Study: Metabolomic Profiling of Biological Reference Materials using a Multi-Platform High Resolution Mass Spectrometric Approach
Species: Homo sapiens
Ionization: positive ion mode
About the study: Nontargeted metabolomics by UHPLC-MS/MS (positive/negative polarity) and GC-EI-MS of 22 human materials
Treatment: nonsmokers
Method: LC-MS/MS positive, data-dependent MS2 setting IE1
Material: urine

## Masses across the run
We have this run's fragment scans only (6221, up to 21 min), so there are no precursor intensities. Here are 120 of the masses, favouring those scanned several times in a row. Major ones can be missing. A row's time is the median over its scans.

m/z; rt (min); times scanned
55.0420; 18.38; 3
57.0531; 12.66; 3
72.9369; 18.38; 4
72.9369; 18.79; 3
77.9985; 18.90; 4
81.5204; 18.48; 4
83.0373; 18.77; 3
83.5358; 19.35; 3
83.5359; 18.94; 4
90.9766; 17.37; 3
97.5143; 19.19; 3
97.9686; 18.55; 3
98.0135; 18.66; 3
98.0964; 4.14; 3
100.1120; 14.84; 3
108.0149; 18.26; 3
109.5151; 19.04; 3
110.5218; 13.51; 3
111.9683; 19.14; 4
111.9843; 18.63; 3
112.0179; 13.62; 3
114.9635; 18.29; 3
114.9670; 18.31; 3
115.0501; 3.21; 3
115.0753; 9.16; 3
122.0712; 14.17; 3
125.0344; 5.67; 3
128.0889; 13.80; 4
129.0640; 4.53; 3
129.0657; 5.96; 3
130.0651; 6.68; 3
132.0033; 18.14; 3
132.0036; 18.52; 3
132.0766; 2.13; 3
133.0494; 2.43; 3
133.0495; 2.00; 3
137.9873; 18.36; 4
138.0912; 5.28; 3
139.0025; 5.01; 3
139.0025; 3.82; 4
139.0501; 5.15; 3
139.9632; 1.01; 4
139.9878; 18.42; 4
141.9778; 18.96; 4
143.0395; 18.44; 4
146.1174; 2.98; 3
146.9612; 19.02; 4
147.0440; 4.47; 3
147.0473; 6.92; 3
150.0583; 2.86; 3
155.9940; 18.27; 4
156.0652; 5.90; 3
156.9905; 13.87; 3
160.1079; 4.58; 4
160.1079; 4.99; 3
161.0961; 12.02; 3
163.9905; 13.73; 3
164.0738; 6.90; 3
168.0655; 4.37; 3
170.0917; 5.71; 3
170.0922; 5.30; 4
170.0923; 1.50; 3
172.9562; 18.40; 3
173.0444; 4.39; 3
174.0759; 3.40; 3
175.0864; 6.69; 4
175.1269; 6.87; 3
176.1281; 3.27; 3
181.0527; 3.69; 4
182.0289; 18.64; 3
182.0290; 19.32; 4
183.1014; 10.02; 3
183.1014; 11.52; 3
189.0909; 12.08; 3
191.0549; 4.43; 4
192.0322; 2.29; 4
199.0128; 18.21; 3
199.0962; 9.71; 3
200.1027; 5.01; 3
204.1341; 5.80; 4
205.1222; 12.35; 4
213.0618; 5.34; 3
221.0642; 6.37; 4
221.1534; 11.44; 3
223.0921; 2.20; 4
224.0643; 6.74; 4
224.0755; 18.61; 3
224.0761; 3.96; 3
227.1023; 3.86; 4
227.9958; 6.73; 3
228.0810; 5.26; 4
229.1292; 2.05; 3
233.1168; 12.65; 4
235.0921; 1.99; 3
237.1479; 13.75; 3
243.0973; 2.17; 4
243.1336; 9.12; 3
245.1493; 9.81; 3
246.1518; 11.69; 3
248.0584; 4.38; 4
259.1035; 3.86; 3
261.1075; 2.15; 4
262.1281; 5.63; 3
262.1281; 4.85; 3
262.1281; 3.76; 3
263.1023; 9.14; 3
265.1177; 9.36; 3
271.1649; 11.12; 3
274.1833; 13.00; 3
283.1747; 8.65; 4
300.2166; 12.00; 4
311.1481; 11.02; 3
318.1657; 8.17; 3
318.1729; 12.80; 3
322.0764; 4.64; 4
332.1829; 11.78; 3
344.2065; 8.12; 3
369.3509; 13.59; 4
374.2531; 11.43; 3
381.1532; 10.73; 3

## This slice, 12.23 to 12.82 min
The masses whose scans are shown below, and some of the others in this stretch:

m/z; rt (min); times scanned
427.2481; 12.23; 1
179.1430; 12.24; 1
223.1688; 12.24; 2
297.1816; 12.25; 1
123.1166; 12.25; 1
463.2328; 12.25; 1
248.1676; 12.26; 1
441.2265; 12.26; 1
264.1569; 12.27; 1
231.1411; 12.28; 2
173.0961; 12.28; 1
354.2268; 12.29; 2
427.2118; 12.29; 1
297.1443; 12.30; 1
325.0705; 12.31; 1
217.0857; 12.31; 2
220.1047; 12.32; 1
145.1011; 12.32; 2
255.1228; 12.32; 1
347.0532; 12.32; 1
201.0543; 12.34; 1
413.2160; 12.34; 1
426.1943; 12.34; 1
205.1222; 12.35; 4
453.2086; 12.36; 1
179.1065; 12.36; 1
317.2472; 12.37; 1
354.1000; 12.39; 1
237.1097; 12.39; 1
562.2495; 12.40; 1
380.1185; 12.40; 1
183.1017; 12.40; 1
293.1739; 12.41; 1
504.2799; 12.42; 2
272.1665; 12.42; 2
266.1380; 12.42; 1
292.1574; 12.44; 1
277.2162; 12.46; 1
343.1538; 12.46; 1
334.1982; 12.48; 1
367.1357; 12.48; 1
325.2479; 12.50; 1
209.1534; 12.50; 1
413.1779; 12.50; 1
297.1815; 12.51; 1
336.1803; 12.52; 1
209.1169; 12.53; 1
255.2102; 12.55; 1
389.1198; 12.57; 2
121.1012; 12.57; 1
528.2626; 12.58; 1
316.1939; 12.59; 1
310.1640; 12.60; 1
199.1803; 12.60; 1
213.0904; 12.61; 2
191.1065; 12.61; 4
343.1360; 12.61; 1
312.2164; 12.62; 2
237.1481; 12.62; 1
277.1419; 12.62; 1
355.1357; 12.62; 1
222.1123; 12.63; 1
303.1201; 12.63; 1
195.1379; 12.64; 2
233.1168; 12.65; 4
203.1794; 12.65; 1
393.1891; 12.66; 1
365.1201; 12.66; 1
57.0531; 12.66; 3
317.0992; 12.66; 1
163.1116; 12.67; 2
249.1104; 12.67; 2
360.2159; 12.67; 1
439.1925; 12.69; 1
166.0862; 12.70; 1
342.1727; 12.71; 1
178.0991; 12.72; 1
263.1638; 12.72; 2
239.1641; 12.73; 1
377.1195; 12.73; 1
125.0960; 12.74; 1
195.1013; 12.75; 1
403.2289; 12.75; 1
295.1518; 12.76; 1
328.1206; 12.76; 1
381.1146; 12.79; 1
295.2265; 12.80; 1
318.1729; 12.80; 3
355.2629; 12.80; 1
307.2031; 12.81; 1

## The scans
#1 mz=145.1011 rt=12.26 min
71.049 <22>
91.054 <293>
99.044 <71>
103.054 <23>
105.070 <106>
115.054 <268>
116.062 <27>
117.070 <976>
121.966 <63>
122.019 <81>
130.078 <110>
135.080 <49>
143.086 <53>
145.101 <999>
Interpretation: Composition C11H13+; not identified further. Estimated probability 1.00.
Fragment ions:
- 91.054 = C7H7+ loss of C4H6
- 105.070 = C8H9+ loss of C3H4
- 115.054 = C9H7+ loss of C2H6
- 117.070 = C9H9+ loss of C2H4
- 130.078 = C10H10+•
- 145.101 = precursor

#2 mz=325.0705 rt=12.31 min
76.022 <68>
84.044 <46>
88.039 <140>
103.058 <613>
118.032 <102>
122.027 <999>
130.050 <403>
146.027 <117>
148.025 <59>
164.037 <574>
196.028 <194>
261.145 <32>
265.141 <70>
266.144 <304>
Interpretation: [M+H]+ of C11H20N2O3S3; best candidate, uncertain: CSCCCCNC(=S)SCC(NC(C)=O)C(=O)O. Estimated probability 0.63.
Structure candidates for C11H20N2O3S3 [M+H]+, most likely first:
- CSCCCCNC(=S)SCC(NC(C)=O)C(=O)O (0.63)
- something else (0.37)
Fragment ions:
- 76.022 = C2H6NS+
- 84.044 = C4H6NO+
- 88.039 = C3H6NO2+
- 103.058 = C5H11S+
- 118.032 = C4H8NOS+
- 122.027 = C3H8NO2S+
- 130.050 = C5H8NO3+ loss of C6H13NS3
- 146.027 = C5H8NO2S+ loss of C6H13NOS2
- 148.025 = C5H10NS2+ loss of C6H11NO3S
- 164.037 = C5H10NO3S+ loss of C6H11NS2
- 196.028 = C6H14NS3+ loss of C5H7NO3

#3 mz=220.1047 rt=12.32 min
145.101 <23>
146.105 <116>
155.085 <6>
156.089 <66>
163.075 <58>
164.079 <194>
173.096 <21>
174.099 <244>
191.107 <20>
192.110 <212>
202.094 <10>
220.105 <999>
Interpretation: Composition C13H15O3+; not identified further. The selected precursor is its M+1 isotope peak.

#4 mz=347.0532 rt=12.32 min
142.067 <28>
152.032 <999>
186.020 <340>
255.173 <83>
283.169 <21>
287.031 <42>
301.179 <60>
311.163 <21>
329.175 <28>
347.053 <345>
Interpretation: Appears at about the same time as scan 2, and together they fit one molecule, C11H20N2O3S3, as [M+H]+ there and [M+Na]+ here. [M+Na]+ of C11H20N2O3S3; best candidate, uncertain: CSCCCCNC(=S)SCC(NC(C)=O)C(=O)O. Estimated probability 0.51.
Structure candidates for C11H20N2O3S3 [M+Na]+, most likely first:
- CSCCCCNC(=S)SCC(NC(C)=O)C(=O)O (0.51)
- something else (0.49)
Fragment ions:
- 152.032 = C5H7NNaO3+ loss of C6H13NS3
- 186.020 = C5H9NNaO3S+ loss of C6H11NS2
- 287.031 = C9H16N2NaOS3+ loss of C2H4O2
- 347.053 = precursor

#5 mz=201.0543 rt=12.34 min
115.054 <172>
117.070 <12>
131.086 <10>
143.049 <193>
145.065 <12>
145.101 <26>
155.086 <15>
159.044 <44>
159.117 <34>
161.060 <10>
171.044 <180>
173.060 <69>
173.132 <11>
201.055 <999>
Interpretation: Composition C12H9O3+; not identified further. Estimated probability 1.00. Likely class: Benzodioxoles.
Fragment ions:
- 115.054 = C9H7+ loss of C3H2O3
- 117.070 = C9H9+ loss of C3O3
- 143.049 = C10H7O+ loss of C2H2O2
- 145.065 = C10H9O+ loss of C2O2
- 159.044 = C10H7O2+ loss of C2H2O
- 171.044 = C11H7O2+ loss of CH2O
- 173.060 = C11H9O2+ loss of CO
- 201.055 = precursor

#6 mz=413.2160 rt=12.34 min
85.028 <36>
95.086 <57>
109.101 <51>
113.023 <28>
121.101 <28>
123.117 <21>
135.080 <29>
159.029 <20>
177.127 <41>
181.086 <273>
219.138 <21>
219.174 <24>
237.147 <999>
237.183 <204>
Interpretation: Losses from the precursor: C6H8O6 to 237.183. Small ions: 109.101 C8H13+, 95.086 C7H11+. Formula: undetermined. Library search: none.

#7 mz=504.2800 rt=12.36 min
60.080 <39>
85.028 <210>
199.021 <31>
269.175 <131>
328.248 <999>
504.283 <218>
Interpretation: Losses from the precursor: C6H8O6 to 328.248. Small ions: 85.028 C4H5O2+. Often a marker: 85.028 (the acylcarnitine marker); isomers are possible. Formula: undetermined. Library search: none.

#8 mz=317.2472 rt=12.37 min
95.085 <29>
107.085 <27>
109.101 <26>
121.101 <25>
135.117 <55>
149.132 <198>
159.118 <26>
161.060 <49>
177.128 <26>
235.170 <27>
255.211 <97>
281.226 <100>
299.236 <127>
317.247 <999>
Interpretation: Composition C21H33O2+; not identified further. Estimated probability 1.00.
Fragment ions:
- 95.085 = C7H11+
- 107.085 = C8H11+
- 109.101 = C8H13+
- 121.101 = C9H13+ loss of C12H20O2
- 135.117 = C10H15+ loss of C11H18O2
- 149.132 = C11H17+ loss of C10H16O2
- 159.118 = C12H15+ loss of C9H18O2
- 161.060 = C10H9O2+ loss of C11H24
- 177.128 = C12H17O+ loss of C9H16O
- 235.170 = C15H23O2+ loss of C6H10
- 255.211 = C19H27+ loss of C2H6O2
- 281.226 = C21H29+ loss of 2 H2O
- 299.236 = C21H31O+ loss of H2O
- 317.247 = precursor

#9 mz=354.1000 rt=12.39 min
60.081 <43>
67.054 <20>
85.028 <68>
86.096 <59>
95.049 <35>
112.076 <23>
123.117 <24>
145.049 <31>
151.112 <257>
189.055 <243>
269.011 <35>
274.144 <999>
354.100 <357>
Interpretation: C16H20NO6S+; most likely C16H19NO6S as [M+H]+. No structure assigned. Estimated probability 0.95.
Structure candidates for C16H19NO6S [M+H]+, most likely first:
- O=C(C=CC=Cc1ccc(OS(=O)(=O)O)c(O)c1)N1CCCCC1 (in silico) (0.06)
- O=C(C=CC=Cc1ccc(O)c(OS(=O)(=O)O)c1)N1CCCCC1 (in silico) (0.05)
- something else (0.89)
Fragment ions:
- 60.081 = C3H10N+
- 85.028 = C4H5O2+
- 86.096 = C5H12N+
- 151.112 = C10H15O+
- 189.055 = C11H9O3+ loss of C5H11NO3S
- 274.144 = C16H20NO3+ loss of SO3
- 354.100 = precursor

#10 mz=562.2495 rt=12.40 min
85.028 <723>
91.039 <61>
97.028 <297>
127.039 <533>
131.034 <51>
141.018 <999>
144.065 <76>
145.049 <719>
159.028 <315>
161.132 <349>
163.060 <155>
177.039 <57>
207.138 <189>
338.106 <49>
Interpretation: C25H40NO13+; most likely C25H36O13 as [M+NH4]+. No structure assigned. Estimated probability 0.99.
Fragment ions:
- 85.028 = C4H5O2+
- 91.039 = C3H7O3+
- 97.028 = C5H5O2+
- 127.039 = C6H7O3+
- 131.034 = C5H7O4+
- 141.018 = C6H5O4+
- 145.049 = C6H9O4+
- 159.028 = C6H7O5+
- 161.132 = C12H17+
- 163.060 = C6H11O5+
- 177.039 = C6H9O6+
- 207.138 = C13H19O2+

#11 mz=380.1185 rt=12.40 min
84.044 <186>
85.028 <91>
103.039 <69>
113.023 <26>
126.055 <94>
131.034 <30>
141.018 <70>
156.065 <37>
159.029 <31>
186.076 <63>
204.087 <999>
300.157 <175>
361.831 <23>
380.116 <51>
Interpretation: Formula only (level 4): ion C14H22NO11+; adduct uncertain.
Fragment ions:
- 84.044 = C4H6NO+
- 85.028 = C4H5O2+
- 103.039 = C4H7O3+
- 126.055 = C6H8NO2+
- 141.018 = C6H5O4+
- 186.076 = C8H12NO4+ loss of C6H10O7
- 204.087 = C8H14NO5+ loss of C6H8O6
- 380.116 = precursor

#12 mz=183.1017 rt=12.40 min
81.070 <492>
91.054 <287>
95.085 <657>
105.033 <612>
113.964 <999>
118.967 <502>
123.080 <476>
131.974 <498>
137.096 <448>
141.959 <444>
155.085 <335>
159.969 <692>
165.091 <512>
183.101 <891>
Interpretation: C10H15O3+; most likely C10H14O3 as [M+H]+. No structure assigned. Estimated probability 0.81.
Fragment ions:
- 81.070 = C6H9+ loss of C4H6O3
- 91.054 = C7H7+ loss of C3H8O3
- 95.085 = C7H11+ loss of C3H4O3
- 105.033 = C7H5O+
- 123.080 = C8H11O+ loss of C2H4O2
- 137.096 = C9H13O+ loss of CH2O2
- 165.091 = C10H13O2+ loss of H2O
- 183.101 = precursor

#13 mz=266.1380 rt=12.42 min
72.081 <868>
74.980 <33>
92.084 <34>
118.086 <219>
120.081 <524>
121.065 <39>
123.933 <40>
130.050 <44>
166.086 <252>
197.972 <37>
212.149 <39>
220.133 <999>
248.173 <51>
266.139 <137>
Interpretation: Composition C14H20NO4+; not identified further. Estimated probability 0.99. Likely class: Carboxylic acids and derivatives.
Fragment ions:
- 72.081 = C4H10N+ loss of C10H10O4
- 118.086 = C5H12NO2+ loss of C9H8O2
- 120.081 = C8H10N+ loss of C6H10O4
- 130.050 = C5H8NO3+ loss of C9H12O
- 166.086 = C9H12NO2+ loss of C5H8O2
- 220.133 = C13H18NO2+ loss of CH2O2
- 266.139 = precursor

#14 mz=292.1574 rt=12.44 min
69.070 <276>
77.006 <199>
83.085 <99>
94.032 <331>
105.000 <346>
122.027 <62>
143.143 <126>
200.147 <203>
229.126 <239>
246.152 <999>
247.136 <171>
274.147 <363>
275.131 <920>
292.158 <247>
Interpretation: C13H26NO4S+; most likely C13H25NO4S as [M+H]+. No structure assigned. Estimated probability 0.99.
Structure candidates for C13H25NO4S [M+H]+, most likely first:
- CCCCCCCCC(SCC(N)C(=O)O)C(=O)O (in silico) (0.11)
- something else (0.89)
Fragment ions:
- 69.070 = C5H9+
- 77.006 = C2H5OS+
- 83.085 = C6H11+
- 94.032 = C2H8NOS+ loss of C11H18O3
- 105.000 = C3H5O2S+ loss of C10H21NO2
- 122.027 = C3H8NO2S+ loss of C10H18O2
- 143.143 = C9H19O+ loss of C4H7NO3S
- 200.147 = C11H22NS+ loss of C2H4O4
- 229.126 = C12H21O2S+ loss of CH5NO2
- 246.152 = C12H24NO2S+ loss of CH2O2
- 247.136 = C12H23O3S+ loss of CH3NO
- 274.147 = C13H24NO3S+ loss of H2O
- 275.131 = C13H23O4S+ loss of NH3
- 292.158 = precursor

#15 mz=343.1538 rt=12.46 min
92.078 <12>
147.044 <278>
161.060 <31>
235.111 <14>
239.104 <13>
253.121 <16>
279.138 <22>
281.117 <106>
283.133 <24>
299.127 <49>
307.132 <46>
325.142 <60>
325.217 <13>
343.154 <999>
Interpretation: Composition C20H23O5+; not identified further. Estimated probability 1.00.
Fragment ions:
- 147.044 = C9H7O2+ loss of C11H16O3
- 161.060 = C10H9O2+ loss of C10H14O3
- 235.111 = C17H15O+ loss of C3H8O4
- 279.138 = C19H19O2+ loss of CH2O2 + H2O
- 281.117 = C18H17O3+ loss of C2H6O2
- 283.133 = C18H19O3+ loss of C2H4O2
- 299.127 = C18H19O4+ loss of C2H4O
- 307.132 = C20H19O3+ loss of 2 H2O
- 325.142 = C20H21O4+ loss of H2O
- 343.154 = precursor

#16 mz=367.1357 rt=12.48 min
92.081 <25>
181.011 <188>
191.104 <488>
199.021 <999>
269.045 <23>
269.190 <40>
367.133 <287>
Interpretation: C16H24NaO8+; most likely C16H24O8 as [M+Na]+. No structure assigned. Estimated probability 0.99.
Fragment ions:
- 181.011 = C6H6NaO5+ loss of C10H18O3
- 191.104 = C10H16NaO2+ loss of C6H8O6
- 199.021 = C6H8NaO6+ loss of C10H16O2
- 367.133 = precursor

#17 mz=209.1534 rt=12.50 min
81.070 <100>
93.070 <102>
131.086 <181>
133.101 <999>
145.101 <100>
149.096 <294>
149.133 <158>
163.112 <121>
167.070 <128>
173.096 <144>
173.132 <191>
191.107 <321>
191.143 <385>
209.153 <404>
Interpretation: C13H21O2+; most likely C13H20O2 as [M+H]+. No structure assigned. Estimated probability 0.84.
Fragment ions:
- 81.070 = C6H9+ loss of C7H12O2
- 93.070 = C7H9+ loss of C6H12O2
- 131.086 = C10H11+
- 133.101 = C10H13+ loss of C3H8O2
- 145.101 = C11H13+
- 149.096 = C10H13O+ loss of C3H8O
- 149.133 = C11H17+ loss of C2H4O2
- 163.112 = C11H15O+ loss of C2H6O
- 173.132 = C13H17+ loss of 2 H2O
- 191.143 = C13H19O+ loss of H2O
- 209.153 = precursor

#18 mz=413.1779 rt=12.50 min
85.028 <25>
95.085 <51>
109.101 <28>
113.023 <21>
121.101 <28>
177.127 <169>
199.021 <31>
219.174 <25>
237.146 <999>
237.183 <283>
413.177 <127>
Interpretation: C18H30NaO9+; most likely C18H30O9 as [M+Na]+. No structure assigned. Estimated probability 0.96.
Fragment ions:
- 95.085 = C7H11+
- 177.127 = C12H17O+
- 237.146 = C12H22NaO3+ loss of C6H8O6
- 237.183 = C13H26NaO2+ loss of C5H4O7
- 413.177 = precursor

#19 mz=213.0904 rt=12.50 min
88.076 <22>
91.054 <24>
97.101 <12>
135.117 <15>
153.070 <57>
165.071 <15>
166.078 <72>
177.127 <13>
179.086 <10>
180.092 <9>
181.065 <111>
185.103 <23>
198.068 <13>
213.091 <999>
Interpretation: Composition C14H13O2+; not identified further. Estimated probability 0.98.
Fragment ions:
- 91.054 = C7H7+ loss of C7H6O2
- 153.070 = C12H9+ loss of C2H4O2
- 165.071 = C13H9+ loss of CH4O2
- 166.078 = C13H10+•
- 181.065 = C13H9O+ loss of CH4O
- 198.068 = C13H10O2+•
- 213.091 = precursor

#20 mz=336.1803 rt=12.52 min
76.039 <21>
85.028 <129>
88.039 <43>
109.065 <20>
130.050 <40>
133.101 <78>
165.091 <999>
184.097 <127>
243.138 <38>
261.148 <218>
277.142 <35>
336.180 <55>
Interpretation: Composition C18H26NO5+; not identified further. Estimated probability 1.00.
Fragment ions:
- 85.028 = C4H5O2+
- 88.039 = C3H6NO2+
- 130.050 = C5H8NO3+
- 133.101 = C10H13+
- 165.091 = C10H13O2+ loss of C8H13NO3
- 184.097 = C9H14NO3+ loss of C9H12O2
- 261.148 = C16H21O3+ loss of C2H5NO2
- 336.180 = precursor

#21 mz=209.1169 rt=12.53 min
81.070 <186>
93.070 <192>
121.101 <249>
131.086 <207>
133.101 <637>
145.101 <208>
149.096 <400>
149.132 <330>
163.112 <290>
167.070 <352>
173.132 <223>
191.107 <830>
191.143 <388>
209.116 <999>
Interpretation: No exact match. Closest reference: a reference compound, CC(C(=O)O)=C1CCC2(C)CCC(=O)C(C)C2C1=O ([M+H]+ 265.1434), shifted by -56.0262 (-C3H4O). So [M+H]+ of C12H16O3. Treat the relationship as a lead only.
Fragment ions:
- 81.070 = C6H9+ loss of C6H8O3
- 93.070 = C7H9+ loss of C5H8O3
- 121.101 = C9H13+ loss of C3H4O3
- 131.086 = C10H11+ loss of C2H6O3
- 133.101 = C10H13+ loss of C2H4O3
- 145.101 = C11H13+ loss of CH2O2 + H2O
- 149.096 = C10H13O+ loss of C2H4O2
- 163.112 = C11H15O+ loss of CH2O2
- 191.107 = C12H15O2+ loss of H2O
- 209.116 = precursor

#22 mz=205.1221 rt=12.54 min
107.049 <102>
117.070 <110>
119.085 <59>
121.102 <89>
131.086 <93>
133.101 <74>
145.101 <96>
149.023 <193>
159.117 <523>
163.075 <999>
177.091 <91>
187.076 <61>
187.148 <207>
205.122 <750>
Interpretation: Composition C13H17O2+; not identified further. Estimated probability 1.00.
Fragment ions:
- 107.049 = C7H7O+ loss of C6H10O
- 117.070 = C9H9+ loss of C4H8O2
- 119.085 = C9H11+ loss of C4H6O2
- 121.102 = C9H13+ loss of C4H4O2
- 131.086 = C10H11+ loss of C3H6O2
- 133.101 = C10H13+ loss of C3H4O2
- 145.101 = C11H13+ loss of C2H4O2
- 159.117 = C12H15+ loss of CH2O2
- 163.075 = C10H11O2+ loss of C3H6
- 177.091 = C11H13O2+ loss of C2H4
- 205.122 = precursor

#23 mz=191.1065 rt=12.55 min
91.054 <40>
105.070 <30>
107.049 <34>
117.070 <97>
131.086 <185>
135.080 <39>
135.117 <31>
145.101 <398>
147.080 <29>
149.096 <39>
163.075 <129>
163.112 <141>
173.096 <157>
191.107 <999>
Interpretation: Composition C12H15O2+; not identified further. Estimated probability 1.00.
Fragment ions:
- 91.054 = C7H7+ loss of C5H8O2
- 105.070 = C8H9+ loss of C4H6O2
- 107.049 = C7H7O+ loss of C5H8O
- 117.070 = C9H9+ loss of C3H6O2
- 131.086 = C10H11+ loss of C2H4O2
- 135.080 = C9H11O+ loss of C3H4O
- 135.117 = C10H15+ loss of C2O2
- 145.101 = C11H13+ loss of CH2O2
- 147.080 = C10H11O+ loss of C2H4O
- 149.096 = C10H13O+ loss of C2H2O
- 163.075 = C10H11O2+ loss of C2H4
- 163.112 = C11H15O+ loss of CO
- 173.096 = C12H13O+ loss of H2O
- 191.107 = precursor

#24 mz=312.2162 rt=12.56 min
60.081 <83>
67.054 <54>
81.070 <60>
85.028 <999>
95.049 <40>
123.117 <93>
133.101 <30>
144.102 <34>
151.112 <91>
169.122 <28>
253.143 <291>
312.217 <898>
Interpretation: Lipid: CAR 10:2 (C17H29NO4, [M+H]+). The chain is known only by its carbons and double bonds.
Fragment ions:
- 60.081 = C3H10N+
- 67.054 = C5H7+
- 81.070 = C6H9+
- 85.028 = C4H5O2+
- 95.049 = C6H7O+
- 123.117 = C9H15+ loss of C8H15NO4
- 151.112 = C10H15O+ loss of C7H15NO3
- 253.143 = C14H21O4+ loss of C3H9N
- 312.217 = precursor

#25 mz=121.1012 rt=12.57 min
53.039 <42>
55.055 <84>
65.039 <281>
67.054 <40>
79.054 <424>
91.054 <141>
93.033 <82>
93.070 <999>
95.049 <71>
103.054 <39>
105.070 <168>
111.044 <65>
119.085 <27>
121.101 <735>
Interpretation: Composition C9H13+; not identified further. Estimated probability 1.00.
Fragment ions:
- 53.039 = C4H5+ loss of C5H8
- 55.055 = C4H7+ loss of C5H6
- 65.039 = C5H5+ loss of C4H8
- 79.054 = C6H7+ loss of C3H6
- 91.054 = C7H7+ loss of C2H6
- 93.070 = C7H9+ loss of C2H4
- 105.070 = C8H9+ loss of CH4
- 121.101 = precursor

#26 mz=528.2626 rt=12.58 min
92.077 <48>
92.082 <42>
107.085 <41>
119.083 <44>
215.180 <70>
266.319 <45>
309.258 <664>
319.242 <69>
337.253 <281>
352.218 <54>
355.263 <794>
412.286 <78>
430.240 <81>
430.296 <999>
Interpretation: C26H42NO8S+; most likely C26H41NO8S as [M+H]+. No structure assigned. Estimated probability 0.97. Likely class: Steroids and steroid derivatives.
Structure candidates for C26H41NO8S [M+H]+, most likely first:
- CC(CCC(=O)NCC(=O)O)C1CCC2C3CCC4CC(OS(=O)(=O)O)CCC4(C)C3CC(=O)C12C (in silico) (0.22)
- something else (0.78)
Fragment ions:
- 107.085 = C8H11+
- 215.180 = C16H23+
- 309.258 = C23H33+
- 319.242 = C24H31+
- 337.253 = C24H33O+
- 355.263 = C24H35O2+ loss of C2H7NO6S
- 412.286 = C23H42NO3S+ loss of C3O5
- 430.240 = C25H36NO3S+
- 430.296 = C26H40NO4+ loss of H2O4S

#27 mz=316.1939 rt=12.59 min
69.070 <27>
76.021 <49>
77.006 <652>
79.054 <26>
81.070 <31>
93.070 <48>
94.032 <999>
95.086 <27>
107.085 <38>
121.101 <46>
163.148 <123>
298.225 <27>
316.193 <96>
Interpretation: Composition C16H30NO3S+; not identified further. Estimated probability 0.92.
Fragment ions:
- 76.021 = C2H6NS+
- 77.006 = C2H5OS+
- 93.070 = C7H9+
- 94.032 = C2H8NOS+
- 121.101 = C9H13+ loss of C7H17NO3S
- 163.148 = C12H19+ loss of C4H11NO3S
- 316.193 = precursor

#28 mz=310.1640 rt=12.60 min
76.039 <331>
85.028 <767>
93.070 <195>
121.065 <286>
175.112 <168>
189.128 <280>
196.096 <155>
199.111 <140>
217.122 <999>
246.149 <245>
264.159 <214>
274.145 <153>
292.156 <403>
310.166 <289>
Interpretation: Composition C16H24NO5+; not identified further. Estimated probability 0.93.
Fragment ions:
- 76.039 = C2H6NO2+
- 85.028 = C4H5O2+
- 93.070 = C7H9+
- 121.065 = C8H9O+ loss of C8H15NO4
- 175.112 = C12H15O+ loss of C4H9NO4
- 189.128 = C13H17O+ loss of C3H7NO4
- 196.096 = C10H14NO3+ loss of C6H10O2
- 199.111 = C14H15O+
- 217.122 = C14H17O2+ loss of C2H7NO3
- 246.149 = C15H20NO2+ loss of CH2O2 + H2O
- 264.159 = C15H22NO3+ loss of CH2O2
- 310.166 = precursor

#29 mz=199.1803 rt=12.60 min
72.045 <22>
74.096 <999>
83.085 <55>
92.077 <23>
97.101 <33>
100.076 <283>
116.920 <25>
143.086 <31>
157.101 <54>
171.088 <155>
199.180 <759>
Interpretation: C11H23N2O+; most likely C11H22N2O as [M+H]+. No structure assigned. Estimated probability 0.97.
Structure candidates for C11H22N2O [M+H]+, most likely first:
- 3-cyclohexyl-1,1-diethylurea, CCN(CC)C(=O)NC1CCCCC1 (0.20)
- 3-(cyclopentylmethyl)-1,1-diethylurea, CCN(CC)C(=O)NCC1CCCC1 (0.04)
- something else (0.76)
Fragment ions:
- 74.096 = C4H12N+ loss of C7H11NO
- 83.085 = C6H11+ loss of C5H12N2O
- 100.076 = C5H10NO+ loss of C6H13N
- 199.180 = precursor

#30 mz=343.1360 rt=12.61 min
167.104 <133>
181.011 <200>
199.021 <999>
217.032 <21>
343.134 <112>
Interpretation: C14H24NaO8+; most likely C14H24O8 as [M+Na]+. No structure assigned. Estimated probability 0.99.
Structure candidates for C14H24O8 [M+Na]+, most likely first:
- Valproic acid acyl-glucuronide, CCCC(CCC)C(=O)OC1OC(C(=O)O)C(O)C(O)C1O (0.16)
- Octanoylglucuronide, CCCCCCCC(=O)OC1OC(C(=O)O)C(O)C(O)C1O (0.04)
- CCCCC(CC)C(=O)OC1OC(C(=O)O)C(O)C(O)C1O (0.04)
- something else (0.76)
Fragment ions:
- 167.104 = C8H16NaO2+ loss of C6H8O6
- 181.011 = C6H6NaO5+ loss of C8H18O3
- 199.021 = C6H8NaO6+ loss of C8H16O2
- 343.134 = precursor

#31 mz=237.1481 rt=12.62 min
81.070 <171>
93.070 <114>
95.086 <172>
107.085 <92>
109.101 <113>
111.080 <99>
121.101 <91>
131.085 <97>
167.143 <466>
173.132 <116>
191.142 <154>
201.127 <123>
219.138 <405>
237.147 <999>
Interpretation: Composition C14H21O3+; not identified further. Estimated probability 0.99.
Fragment ions:
- 81.070 = C6H9+ loss of C8H12O3
- 93.070 = C7H9+ loss of C7H12O3
- 95.086 = C7H11+ loss of C7H10O3
- 107.085 = C8H11+ loss of C6H10O3
- 109.101 = C8H13+ loss of C6H8O3
- 111.080 = C7H11O+ loss of C7H10O2
- 121.101 = C9H13+ loss of C5H8O3
- 131.085 = C10H11+ loss of C4H10O3
- 167.143 = C11H19O+ loss of C3H2O2
- 173.132 = C13H17+ loss of CH2O2 + H2O
- 191.142 = C13H19O+ loss of CH2O2
- 201.127 = C14H17O+ loss of 2 H2O
- 219.138 = C14H19O2+ loss of H2O
- 237.147 = precursor

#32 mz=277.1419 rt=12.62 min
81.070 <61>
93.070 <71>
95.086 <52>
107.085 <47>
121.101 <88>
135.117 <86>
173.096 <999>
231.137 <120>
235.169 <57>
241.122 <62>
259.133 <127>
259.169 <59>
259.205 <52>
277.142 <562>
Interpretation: Best ion formula, uncertain: C14H22NaO4+. This ion alone may not settle the call. Estimated probability 0.74.
Fragment ions:
- 81.070 = C6H9+ loss of C8H13NaO4
- 93.070 = C7H9+ loss of C7H13NaO4
- 95.086 = C7H11+ loss of C7H11NaO4
- 107.085 = C8H11+ loss of C6H11NaO4
- 121.101 = C9H13+ loss of C5H9NaO4
- 135.117 = C10H15+ loss of C4H7NaO4
- 173.096 = C12H13O+
- 277.142 = precursor

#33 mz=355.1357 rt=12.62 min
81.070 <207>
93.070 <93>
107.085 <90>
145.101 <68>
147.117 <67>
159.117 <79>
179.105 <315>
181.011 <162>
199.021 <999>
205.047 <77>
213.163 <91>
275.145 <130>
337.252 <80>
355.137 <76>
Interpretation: C15H24NaO8+; most likely C15H24O8 as [M+Na]+. No structure assigned. Estimated probability 0.97.
Fragment ions:
- 81.070 = C6H9+
- 93.070 = C7H9+
- 107.085 = C8H11+
- 145.101 = C11H13+
- 147.117 = C11H15+
- 159.117 = C12H15+
- 179.105 = C9H16NaO2+ loss of C6H8O6
- 181.011 = C6H6NaO5+ loss of C9H18O3
- 199.021 = C6H8NaO6+ loss of C9H16O2
- 205.047 = C9H10NaO4+ loss of C6H14O4
- 355.137 = precursor

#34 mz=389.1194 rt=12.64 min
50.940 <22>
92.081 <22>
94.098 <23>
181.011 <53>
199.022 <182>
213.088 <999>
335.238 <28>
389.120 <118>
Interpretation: C18H22NaO8+; most likely C18H22O8 as [M+Na]+. No structure assigned. Estimated probability 0.95.
Fragment ions:
- 181.011 = C6H6NaO5+
- 199.022 = C6H8NaO6+ loss of C12H14O2
- 213.088 = C12H14NaO2+ loss of C6H8O6
- 389.120 = precursor

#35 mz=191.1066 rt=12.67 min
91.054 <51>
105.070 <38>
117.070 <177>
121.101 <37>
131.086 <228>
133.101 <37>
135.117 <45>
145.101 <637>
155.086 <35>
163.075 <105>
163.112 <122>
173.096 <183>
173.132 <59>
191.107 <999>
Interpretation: Composition C12H15O2+; not identified further. Estimated probability 1.00.
Fragment ions:
- 91.054 = C7H7+ loss of C5H8O2
- 105.070 = C8H9+ loss of C4H6O2
- 117.070 = C9H9+ loss of C3H6O2
- 121.101 = C9H13+ loss of C3H2O2
- 131.086 = C10H11+ loss of C2H4O2
- 133.101 = C10H13+ loss of C2H2O2
- 135.117 = C10H15+ loss of C2O2
- 145.101 = C11H13+ loss of CH2O2
- 155.086 = C12H11+ loss of 2 H2O
- 163.075 = C10H11O2+ loss of C2H4
- 163.112 = C11H15O+ loss of CO
- 173.096 = C12H13O+ loss of H2O
- 191.107 = precursor

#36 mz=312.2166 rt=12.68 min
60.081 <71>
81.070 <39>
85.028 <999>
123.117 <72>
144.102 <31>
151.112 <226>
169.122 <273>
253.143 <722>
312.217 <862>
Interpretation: CAR 10:2, C17H29NO4, [M+H]+; acylcarnitine by its class-specific fragments.
Fragment ions:
- 60.081 = C3H10N+
- 85.028 = C4H5O2+
- 123.117 = C9H15+ loss of C8H15NO4
- 151.112 = C10H15O+ loss of C7H15NO3
- 169.122 = C10H17O2+ loss of C7H13NO2
- 253.143 = C14H21O4+ loss of C3H9N
- 312.217 = precursor

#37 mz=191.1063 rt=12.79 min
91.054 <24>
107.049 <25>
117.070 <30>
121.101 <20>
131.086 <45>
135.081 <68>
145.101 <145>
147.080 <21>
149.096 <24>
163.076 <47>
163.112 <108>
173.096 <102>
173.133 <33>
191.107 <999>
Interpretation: Composition C12H15O2+; not identified further. Estimated probability 1.00.
Structure candidates, most likely first:
- CCC=Cc1oc(O)c2c1CCC=C2 as [M+H]+ (0.09)
- O=C1CC2CCC(=O)C2CC=CCCO1 as [M+H-H2O]+ (0.05)
- O=C(O)CCCCCCC1=CC=CC1=O as [M+H-H2O]+ (in silico) (0.04)
- something else (0.82)
Fragment ions:
- 91.054 = C7H7+ loss of C5H8O2
- 107.049 = C7H7O+ loss of C5H8O
- 117.070 = C9H9+ loss of C3H6O2
- 121.101 = C9H13+ loss of C3H2O2
- 131.086 = C10H11+ loss of C2H4O2
- 135.081 = C9H11O+ loss of C3H4O
- 145.101 = C11H13+ loss of CH2O2
- 147.080 = C10H11O+ loss of C2H4O
- 149.096 = C10H13O+ loss of C2H2O
- 163.076 = C10H11O2+ loss of C2H4
- 163.112 = C11H15O+ loss of CO
- 173.096 = C12H13O+ loss of H2O
- 191.107 = precursor

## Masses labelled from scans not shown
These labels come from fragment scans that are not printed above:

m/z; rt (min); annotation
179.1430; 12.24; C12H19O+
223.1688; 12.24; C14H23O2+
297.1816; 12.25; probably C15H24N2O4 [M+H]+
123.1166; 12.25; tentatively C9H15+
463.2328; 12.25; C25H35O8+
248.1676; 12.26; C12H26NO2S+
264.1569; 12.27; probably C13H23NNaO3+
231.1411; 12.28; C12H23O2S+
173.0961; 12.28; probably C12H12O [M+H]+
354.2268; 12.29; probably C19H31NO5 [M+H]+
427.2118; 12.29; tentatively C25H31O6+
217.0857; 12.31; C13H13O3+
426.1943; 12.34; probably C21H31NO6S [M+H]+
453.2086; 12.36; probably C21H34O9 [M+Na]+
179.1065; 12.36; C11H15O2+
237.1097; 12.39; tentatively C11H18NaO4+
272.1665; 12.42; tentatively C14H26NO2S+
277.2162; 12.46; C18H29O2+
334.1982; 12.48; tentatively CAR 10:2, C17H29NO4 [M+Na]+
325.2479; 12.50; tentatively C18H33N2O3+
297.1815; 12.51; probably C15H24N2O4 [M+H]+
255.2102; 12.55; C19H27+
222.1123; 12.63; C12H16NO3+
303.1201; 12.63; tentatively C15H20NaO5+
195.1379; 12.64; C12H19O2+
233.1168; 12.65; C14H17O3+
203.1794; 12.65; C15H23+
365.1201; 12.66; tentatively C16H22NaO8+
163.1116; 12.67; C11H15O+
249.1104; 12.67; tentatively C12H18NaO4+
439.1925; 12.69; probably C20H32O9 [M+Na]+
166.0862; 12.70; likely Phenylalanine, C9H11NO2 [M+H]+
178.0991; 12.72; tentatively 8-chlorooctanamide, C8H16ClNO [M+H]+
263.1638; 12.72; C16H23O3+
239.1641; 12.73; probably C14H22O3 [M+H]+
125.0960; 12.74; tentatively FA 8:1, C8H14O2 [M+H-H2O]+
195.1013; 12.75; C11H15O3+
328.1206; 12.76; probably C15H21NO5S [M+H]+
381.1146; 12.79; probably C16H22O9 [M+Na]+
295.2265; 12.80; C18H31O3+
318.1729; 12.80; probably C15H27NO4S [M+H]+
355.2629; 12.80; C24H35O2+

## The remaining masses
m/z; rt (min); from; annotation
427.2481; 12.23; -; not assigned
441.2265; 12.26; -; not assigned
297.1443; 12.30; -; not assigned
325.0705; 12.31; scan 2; tentatively CSCCCCNC(=S)SCC(NC(C)=O)C(=O)O, C11H20N2O3S3 [M+H]+
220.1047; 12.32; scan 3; perhaps an isotope peak of C13H15O3+
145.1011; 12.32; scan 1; C11H13+
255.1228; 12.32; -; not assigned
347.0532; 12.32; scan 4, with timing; probably [M+Na]+ of the molecule that gives 325.0705 (tentatively CSCCCCNC(=S)SCC(NC(C)=O)C(=O)O)
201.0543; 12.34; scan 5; C12H9O3+
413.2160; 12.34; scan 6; not assigned
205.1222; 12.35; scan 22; C13H17O2+
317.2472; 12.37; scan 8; C21H33O2+
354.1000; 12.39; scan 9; probably C16H19NO6S [M+H]+
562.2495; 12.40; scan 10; probably C25H36O13 [M+NH4]+
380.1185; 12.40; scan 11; C14H22NO11+
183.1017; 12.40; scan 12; probably C10H14O3 [M+H]+
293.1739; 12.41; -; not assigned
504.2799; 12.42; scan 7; not assigned
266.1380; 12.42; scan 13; C14H20NO4+
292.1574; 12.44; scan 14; probably C13H25NO4S [M+H]+
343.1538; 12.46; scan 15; C20H23O5+
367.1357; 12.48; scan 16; probably C16H24O8 [M+Na]+
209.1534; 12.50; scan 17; probably C13H20O2 [M+H]+
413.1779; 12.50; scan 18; probably C18H30O9 [M+Na]+
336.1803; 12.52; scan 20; C18H26NO5+
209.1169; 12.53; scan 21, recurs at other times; probably C12H16O3 [M+H]+ (perhaps background, or a peak's tail)
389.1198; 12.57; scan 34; probably C18H22O8 [M+Na]+
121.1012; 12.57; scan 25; C9H13+
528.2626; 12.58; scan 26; probably C26H41NO8S [M+H]+
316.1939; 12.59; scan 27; C16H30NO3S+
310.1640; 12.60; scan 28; C16H24NO5+
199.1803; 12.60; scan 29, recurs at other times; probably C11H22N2O [M+H]+ (perhaps background, or a peak's tail)
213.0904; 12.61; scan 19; C14H13O2+
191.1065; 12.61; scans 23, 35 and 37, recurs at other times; C12H15O2+ (perhaps background, or a peak's tail)
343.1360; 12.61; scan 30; probably C14H24O8 [M+Na]+
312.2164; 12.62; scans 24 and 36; CAR 10:2, C17H29NO4 [M+H]+
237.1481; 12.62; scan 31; C14H21O3+
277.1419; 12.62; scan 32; tentatively C14H22NaO4+
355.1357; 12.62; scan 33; probably C15H24O8 [M+Na]+
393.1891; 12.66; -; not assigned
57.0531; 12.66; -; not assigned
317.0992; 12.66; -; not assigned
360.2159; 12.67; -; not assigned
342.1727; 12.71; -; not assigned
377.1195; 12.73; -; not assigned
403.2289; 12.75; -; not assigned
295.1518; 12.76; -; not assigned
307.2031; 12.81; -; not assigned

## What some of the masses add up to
- At 12.31 min, 2 masses probably come from one molecule, tentatively CSCCCCNC(=S)SCC(NC(C)=O)C(=O)O (C11H20N2O3S3): 325.0705 [M+H]+ and 347.0532 [M+Na]+.